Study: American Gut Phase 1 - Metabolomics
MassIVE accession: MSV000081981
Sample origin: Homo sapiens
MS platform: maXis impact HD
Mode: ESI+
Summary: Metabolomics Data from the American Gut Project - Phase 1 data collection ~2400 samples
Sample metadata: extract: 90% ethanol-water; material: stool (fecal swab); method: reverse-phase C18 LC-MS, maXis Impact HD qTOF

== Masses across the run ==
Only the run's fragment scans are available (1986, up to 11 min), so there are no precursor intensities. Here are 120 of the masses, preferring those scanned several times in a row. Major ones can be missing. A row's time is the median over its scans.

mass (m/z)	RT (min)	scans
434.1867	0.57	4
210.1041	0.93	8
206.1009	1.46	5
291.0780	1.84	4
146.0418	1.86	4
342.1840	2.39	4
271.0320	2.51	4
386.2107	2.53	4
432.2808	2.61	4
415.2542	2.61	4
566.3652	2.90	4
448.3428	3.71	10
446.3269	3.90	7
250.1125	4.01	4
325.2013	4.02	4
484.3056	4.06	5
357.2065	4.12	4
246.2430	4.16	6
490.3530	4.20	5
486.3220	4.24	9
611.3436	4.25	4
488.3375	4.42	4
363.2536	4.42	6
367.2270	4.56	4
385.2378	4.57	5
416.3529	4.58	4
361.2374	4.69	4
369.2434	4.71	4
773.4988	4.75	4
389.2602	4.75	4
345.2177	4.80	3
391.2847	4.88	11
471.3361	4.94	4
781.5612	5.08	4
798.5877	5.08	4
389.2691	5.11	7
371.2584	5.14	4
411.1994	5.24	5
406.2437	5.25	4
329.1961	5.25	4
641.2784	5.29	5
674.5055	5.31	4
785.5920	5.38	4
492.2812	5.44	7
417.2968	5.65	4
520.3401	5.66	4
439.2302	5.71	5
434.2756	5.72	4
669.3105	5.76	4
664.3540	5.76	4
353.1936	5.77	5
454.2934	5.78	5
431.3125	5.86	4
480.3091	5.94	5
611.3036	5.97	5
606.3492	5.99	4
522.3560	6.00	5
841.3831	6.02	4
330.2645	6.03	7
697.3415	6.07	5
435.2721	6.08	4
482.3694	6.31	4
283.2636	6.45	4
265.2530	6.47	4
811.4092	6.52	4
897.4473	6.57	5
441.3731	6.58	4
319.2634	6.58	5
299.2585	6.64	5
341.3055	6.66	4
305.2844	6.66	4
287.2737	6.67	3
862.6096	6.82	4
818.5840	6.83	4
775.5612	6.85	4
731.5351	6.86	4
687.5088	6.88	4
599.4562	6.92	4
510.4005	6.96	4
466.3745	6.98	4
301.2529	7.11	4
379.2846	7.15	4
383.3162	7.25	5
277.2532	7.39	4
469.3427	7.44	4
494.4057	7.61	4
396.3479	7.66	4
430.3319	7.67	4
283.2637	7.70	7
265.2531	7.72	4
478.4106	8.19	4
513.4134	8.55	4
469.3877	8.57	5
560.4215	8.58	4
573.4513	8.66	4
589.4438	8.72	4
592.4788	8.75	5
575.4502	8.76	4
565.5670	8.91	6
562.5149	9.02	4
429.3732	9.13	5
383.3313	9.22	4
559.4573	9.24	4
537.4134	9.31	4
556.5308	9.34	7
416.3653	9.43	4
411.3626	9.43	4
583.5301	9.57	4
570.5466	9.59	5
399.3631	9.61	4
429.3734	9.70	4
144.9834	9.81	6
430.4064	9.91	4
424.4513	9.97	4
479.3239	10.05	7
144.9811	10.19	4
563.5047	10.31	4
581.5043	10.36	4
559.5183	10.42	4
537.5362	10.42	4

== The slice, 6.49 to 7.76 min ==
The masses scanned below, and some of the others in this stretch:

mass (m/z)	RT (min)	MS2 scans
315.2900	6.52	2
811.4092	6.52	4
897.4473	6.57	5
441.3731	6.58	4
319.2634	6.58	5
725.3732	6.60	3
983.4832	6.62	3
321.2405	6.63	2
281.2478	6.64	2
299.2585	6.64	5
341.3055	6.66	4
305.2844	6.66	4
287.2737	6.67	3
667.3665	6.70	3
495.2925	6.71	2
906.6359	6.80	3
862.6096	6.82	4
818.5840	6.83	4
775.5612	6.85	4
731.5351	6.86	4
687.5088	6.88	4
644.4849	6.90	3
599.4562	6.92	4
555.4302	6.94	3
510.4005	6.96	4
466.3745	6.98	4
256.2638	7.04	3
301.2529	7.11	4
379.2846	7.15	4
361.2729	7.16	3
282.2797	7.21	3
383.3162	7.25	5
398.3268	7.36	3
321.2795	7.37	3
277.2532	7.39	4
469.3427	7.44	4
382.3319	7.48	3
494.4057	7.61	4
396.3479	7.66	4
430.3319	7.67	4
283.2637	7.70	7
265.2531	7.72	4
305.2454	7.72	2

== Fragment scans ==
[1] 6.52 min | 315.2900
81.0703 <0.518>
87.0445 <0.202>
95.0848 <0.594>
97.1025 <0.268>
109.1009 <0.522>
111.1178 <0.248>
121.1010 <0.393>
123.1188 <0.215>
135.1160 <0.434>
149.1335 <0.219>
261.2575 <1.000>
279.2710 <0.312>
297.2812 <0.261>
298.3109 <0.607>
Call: Composition C19H39O3+; not identified further. This ion alone may not settle the call.
Peak formulas, by exact mass: 81.0703 C6H9+ | 87.0445 C4H7O2+ | 97.1025 C7H13+ | 109.1009 C8H13+ | 111.1178 C8H15+ | 121.1010 C9H13+ | 149.1335 C11H17+ | 261.2575 C19H33+ (loss of 3 H2O) | 297.2812 C19H37O2+ (loss of H2O)

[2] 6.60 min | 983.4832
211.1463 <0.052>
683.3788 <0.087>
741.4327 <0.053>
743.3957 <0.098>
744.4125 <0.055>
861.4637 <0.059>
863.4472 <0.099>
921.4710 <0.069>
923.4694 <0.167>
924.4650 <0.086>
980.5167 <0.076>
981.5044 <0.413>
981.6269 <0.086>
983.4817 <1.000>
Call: Ion formula probably C47H76NaO20+. A better scan would help confirm this.
Peak formulas, by exact mass: 683.3788 C37H56NaO10+ | 741.4327 C35H65O16+ | 743.3957 C30H63O20+ | 863.4472 C45H67O16+ | 923.4694 C47H71O18+ | 983.4817 C47H76NaO20+ (precursor)

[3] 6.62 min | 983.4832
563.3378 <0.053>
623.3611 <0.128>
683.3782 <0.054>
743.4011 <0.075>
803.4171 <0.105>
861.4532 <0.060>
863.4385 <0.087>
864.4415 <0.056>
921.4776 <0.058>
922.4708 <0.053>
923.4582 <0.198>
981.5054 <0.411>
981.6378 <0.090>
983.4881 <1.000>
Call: Ion formula probably C47H76NaO20+. A better scan would help confirm this.

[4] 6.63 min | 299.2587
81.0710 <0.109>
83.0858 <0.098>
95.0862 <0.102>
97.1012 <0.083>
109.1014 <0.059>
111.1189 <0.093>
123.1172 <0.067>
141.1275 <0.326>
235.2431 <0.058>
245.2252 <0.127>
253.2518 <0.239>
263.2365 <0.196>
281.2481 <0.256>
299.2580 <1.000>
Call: Likely formula C18H34O3 ([M+H]+, ion C18H35O3+).
Chance of each structure for C18H34O3 [M+H]+: 10-Oxooctadecanoic acid, CCCCCCCCC(=O)CCCCCCCCC(=O)O 26% | FA 18:1+1O, CCCCCCCCC1OC1CCCCCCCC(=O)O 5% | none of these 69%
Peak formulas, by exact mass: 81.0710 C6H9+ | 83.0858 C6H11+ | 95.0862 C7H11+ | 97.1012 C7H13+ | 109.1014 C8H13+ (loss of C10H22O3) | 123.1172 C9H15+ (loss of C9H20O3) | 141.1275 C9H17O+ (loss of C9H18O2) | 235.2431 C17H31+ (loss of CH2O2 + H2O) | 281.2481 C18H33O2+ (loss of H2O) | 299.2580 C18H35O3+ (precursor)

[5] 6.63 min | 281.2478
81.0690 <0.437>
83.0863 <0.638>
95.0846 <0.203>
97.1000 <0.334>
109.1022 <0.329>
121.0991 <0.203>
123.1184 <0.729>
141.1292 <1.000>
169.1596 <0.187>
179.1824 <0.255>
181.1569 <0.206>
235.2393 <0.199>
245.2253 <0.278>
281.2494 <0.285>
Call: Appears at about the same time as scan 4, and the two masses fit one molecule, C18H34O3, as [M+H]+ there and [M+H-H2O]+ here. The ion is then C18H33O2+.

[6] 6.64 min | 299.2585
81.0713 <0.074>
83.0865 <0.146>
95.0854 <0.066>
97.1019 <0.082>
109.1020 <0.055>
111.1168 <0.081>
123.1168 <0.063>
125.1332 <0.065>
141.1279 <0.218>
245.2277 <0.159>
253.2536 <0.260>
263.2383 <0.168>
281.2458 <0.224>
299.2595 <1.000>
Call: Likely formula C18H34O3 ([M+H]+, ion C18H35O3+). Likely class: Fatty Acyls.
Chance of each structure for C18H34O3 [M+H]+: 10-Oxooctadecanoic acid, CCCCCCCCC(=O)CCCCCCCCC(=O)O 26% | FA 18:1+1O, CCCCCCCCC1OC1CCCCCCCC(=O)O 5% | none of these 69%
Peak formulas, by exact mass: 83.0865 C6H11+ | 95.0854 C7H11+ | 97.1019 C7H13+ | 109.1020 C8H13+ (loss of C10H22O3) | 111.1168 C8H15+ (loss of C10H20O3) | 123.1168 C9H15+ (loss of C9H20O3) | 125.1332 C9H17+ (loss of C9H18O3) | 141.1279 C9H17O+ (loss of C9H18O2) | 245.2277 C18H29+ (loss of 3 H2O) | 253.2536 C17H33O+ (loss of CH2O2) | 263.2383 C18H31O+ (loss of 2 H2O) | 299.2595 C18H35O3+ (precursor)

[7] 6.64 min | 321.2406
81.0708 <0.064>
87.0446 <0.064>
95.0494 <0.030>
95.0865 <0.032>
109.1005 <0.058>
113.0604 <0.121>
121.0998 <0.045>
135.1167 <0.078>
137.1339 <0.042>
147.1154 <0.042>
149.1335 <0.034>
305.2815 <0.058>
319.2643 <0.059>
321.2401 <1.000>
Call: Appears at about the same time as scan 4, and together they fit one molecule, C18H34O3, as [M+H]+ there and [M+Na]+ here. So this ion is probably C18H34NaO3+.
Chance of each structure for C18H34O3 [M+Na]+: FA 18:1+1O, CCCCCCCCC1OC1CCCCCCCC(=O)O 6% | none of these 94%
Peak formulas, by exact mass: 81.0708 C6H9+ | 87.0446 C4H7O2+ | 95.0494 C6H7O+ | 95.0865 C7H11+ | 113.0604 C6H9O2+ | 135.1167 C10H15+ | 137.1339 C10H17+ (loss of C8H17NaO3) | 149.1335 C11H17+ | 321.2401 C18H34NaO3+ (precursor)

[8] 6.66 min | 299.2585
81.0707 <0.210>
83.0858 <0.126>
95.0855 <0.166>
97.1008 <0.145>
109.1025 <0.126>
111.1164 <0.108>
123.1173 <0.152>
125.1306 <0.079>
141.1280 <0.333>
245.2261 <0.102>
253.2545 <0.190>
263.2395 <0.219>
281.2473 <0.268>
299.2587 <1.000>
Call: Likely formula C18H34O3 ([M+H]+, ion C18H35O3+).
Chance of each structure for C18H34O3 [M+H]+: 10-Oxooctadecanoic acid, CCCCCCCCC(=O)CCCCCCCCC(=O)O 26% | FA 18:1+1O, CCCCCCCCC1OC1CCCCCCCC(=O)O 5% | none of these 69%
Peak formulas, by exact mass: 81.0707 C6H9+ | 83.0858 C6H11+ | 95.0855 C7H11+ | 97.1008 C7H13+ | 109.1025 C8H13+ (loss of C10H22O3) | 111.1164 C8H15+ (loss of C10H20O3) | 123.1173 C9H15+ (loss of C9H20O3) | 141.1280 C9H17O+ (loss of C9H18O2) | 245.2261 C18H29+ (loss of 3 H2O) | 253.2545 C17H33O+ (loss of CH2O2) | 281.2473 C18H33O2+ (loss of H2O) | 299.2587 C18H35O3+ (precursor)

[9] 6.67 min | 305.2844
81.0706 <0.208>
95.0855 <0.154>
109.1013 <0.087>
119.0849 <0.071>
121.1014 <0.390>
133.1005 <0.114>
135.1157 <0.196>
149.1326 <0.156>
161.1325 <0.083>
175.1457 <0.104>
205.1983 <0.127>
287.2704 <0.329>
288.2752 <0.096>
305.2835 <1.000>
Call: Composition C21H37O+; not identified further.

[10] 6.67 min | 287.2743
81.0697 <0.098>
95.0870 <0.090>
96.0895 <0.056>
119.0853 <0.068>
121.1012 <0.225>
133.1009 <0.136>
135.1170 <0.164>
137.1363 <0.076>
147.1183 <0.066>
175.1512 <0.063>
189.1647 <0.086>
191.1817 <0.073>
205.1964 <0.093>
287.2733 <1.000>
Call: Ion formula probably C21H35+.
Chance of each structure for C21H34 [M+H]+: CCC1(C)CCCC2(C)C3=C(C=C(C(C)C)CC3)CCC12 7% | CCC1(C)CCCC2(C)C3CCC(C(C)C)=CC3=CCC12 5% | CC1(C)CCCC2(C)C3CCC4(C)CCCC4C3=CCC12 4% | none of these 84%
Peak formulas, by exact mass: 81.0697 C6H9+ | 119.0853 C9H11+ (loss of C12H24) | 121.1012 C9H13+ (loss of C12H22) | 133.1009 C10H13+ (loss of C11H22) | 135.1170 C10H15+ (loss of C11H20) | 147.1183 C11H15+ (loss of C10H20) | 189.1647 C14H21+ (loss of C7H14) | 205.1964 C15H25+ (loss of C6H10) | 287.2733 C21H35+ (precursor)

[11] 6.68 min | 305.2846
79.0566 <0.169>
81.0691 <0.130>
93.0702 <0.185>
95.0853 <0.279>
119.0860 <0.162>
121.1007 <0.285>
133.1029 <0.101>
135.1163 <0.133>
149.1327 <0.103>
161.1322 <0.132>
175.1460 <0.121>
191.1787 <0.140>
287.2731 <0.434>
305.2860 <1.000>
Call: Composition C21H37O+; not identified further. A better scan would help confirm this.

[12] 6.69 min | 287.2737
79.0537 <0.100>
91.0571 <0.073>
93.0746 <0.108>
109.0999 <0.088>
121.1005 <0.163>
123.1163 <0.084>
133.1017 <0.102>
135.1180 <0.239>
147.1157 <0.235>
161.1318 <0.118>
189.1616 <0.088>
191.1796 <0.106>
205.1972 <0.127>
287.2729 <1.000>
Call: Composition C21H35+; not identified further.

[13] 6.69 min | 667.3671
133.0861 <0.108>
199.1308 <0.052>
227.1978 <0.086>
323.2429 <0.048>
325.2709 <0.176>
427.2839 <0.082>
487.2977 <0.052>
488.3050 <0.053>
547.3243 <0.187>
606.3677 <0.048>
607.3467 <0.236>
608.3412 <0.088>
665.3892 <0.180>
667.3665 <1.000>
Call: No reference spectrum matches. No confident formula. Neutral losses: C2H4O2 to 607.3467.

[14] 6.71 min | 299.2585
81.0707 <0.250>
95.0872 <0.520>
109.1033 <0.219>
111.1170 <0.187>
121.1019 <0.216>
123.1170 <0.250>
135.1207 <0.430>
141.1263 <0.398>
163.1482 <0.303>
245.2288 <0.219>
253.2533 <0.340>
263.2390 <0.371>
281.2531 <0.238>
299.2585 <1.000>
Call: Composition C18H35O3+; not identified further.

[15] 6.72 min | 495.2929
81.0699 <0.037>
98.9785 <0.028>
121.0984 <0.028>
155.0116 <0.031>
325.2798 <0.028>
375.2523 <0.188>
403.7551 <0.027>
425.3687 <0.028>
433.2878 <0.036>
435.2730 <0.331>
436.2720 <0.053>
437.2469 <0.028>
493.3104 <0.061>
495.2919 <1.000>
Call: Ion formula probably C25H44NaO8+.
Peak formulas, by exact mass: 81.0699 C6H9+ | 375.2523 C21H36NaO4+ (loss of C4H8O4) | 435.2730 C23H40NaO6+ (loss of C2H4O2) | 495.2919 C25H44NaO8+ (precursor)

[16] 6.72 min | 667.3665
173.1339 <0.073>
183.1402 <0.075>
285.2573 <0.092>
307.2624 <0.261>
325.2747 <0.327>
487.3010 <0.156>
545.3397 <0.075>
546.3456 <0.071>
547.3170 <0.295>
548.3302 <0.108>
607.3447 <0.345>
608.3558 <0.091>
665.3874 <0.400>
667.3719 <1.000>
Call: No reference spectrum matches. No confident formula. By mass alone: 173.1339 C13H17+.

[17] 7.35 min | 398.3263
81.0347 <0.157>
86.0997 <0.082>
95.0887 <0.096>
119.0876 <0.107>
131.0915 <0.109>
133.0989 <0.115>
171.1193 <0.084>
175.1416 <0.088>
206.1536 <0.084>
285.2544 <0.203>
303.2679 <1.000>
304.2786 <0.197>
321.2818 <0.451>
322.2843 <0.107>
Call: Composition C23H44NO4+; not identified further.
Peak formulas, by exact mass: 81.0347 C5H5O+ | 303.2679 C21H35O+ | 304.2786 C21H36O+•

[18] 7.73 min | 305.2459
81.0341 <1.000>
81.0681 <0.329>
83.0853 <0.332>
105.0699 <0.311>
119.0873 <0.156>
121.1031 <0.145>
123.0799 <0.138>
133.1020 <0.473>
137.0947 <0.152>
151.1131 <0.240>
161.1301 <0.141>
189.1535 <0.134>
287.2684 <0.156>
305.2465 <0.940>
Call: Composition C18H34NaO2+; not identified further. This ion alone may not settle the call.
Peak formulas, by exact mass: 81.0341 C5H5O+ | 83.0853 C6H11+ | 105.0699 C8H9+ | 123.0799 C8H11O+ | 133.1020 C10H13+ | 137.0947 C7H14NaO+ (loss of C11H20O) | 151.1131 C10H15O+ | 305.2465 C18H34NaO2+ (precursor)

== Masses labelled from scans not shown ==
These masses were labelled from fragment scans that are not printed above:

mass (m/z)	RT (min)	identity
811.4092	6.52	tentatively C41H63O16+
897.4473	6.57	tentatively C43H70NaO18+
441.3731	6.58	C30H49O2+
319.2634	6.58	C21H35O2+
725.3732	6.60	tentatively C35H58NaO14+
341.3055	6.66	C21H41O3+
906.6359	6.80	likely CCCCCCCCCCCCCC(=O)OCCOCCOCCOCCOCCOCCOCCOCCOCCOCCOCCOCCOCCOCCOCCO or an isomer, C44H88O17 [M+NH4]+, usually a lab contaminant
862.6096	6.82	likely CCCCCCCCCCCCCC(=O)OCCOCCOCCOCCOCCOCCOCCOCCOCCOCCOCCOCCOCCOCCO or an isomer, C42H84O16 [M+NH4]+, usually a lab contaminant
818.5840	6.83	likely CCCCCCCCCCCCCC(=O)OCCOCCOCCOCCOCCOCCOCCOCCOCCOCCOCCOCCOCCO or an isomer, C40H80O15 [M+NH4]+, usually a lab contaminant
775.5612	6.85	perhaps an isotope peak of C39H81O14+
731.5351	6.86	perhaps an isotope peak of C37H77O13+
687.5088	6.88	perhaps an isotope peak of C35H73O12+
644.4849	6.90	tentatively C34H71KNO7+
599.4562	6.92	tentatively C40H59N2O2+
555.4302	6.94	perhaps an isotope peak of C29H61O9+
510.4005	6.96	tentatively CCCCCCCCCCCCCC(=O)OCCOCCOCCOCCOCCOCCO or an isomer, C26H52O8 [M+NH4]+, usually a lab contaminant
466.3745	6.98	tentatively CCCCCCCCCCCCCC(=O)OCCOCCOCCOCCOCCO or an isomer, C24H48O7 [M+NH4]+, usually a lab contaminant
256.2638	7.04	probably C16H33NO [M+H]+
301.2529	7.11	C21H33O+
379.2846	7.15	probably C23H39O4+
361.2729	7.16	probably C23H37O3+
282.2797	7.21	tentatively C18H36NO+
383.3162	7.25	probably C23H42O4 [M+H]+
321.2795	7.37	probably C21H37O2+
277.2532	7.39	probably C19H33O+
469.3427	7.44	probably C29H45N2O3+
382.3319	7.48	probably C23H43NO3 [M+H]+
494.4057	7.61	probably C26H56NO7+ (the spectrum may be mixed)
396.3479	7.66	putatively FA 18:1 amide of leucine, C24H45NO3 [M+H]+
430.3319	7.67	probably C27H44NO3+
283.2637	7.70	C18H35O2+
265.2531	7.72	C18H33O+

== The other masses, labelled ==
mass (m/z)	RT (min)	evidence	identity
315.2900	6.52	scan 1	probably C19H39O3+
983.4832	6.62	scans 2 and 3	tentatively C47H76NaO20+
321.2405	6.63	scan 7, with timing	probably [M+Na]+ of the molecule that gives 299.2585 (C18H34O3)
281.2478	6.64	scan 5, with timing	probably [M+H-H2O]+ of the molecule that gives 299.2585 (C18H34O3)
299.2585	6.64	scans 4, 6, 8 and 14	probably C18H34O3 [M+H]+
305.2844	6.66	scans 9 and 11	probably C21H37O+
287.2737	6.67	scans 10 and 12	tentatively C21H35+
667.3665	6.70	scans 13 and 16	no label
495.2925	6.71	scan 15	tentatively C25H44NaO8+
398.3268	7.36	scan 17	C23H44NO4+
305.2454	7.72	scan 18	probably C18H34NaO2+

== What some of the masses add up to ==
- At 6.64 min, 3 masses probably come from one molecule, C18H34O3: 299.2585 [M+H]+, 321.2405 [M+Na]+ and 281.2478 [M+H-H2O]+.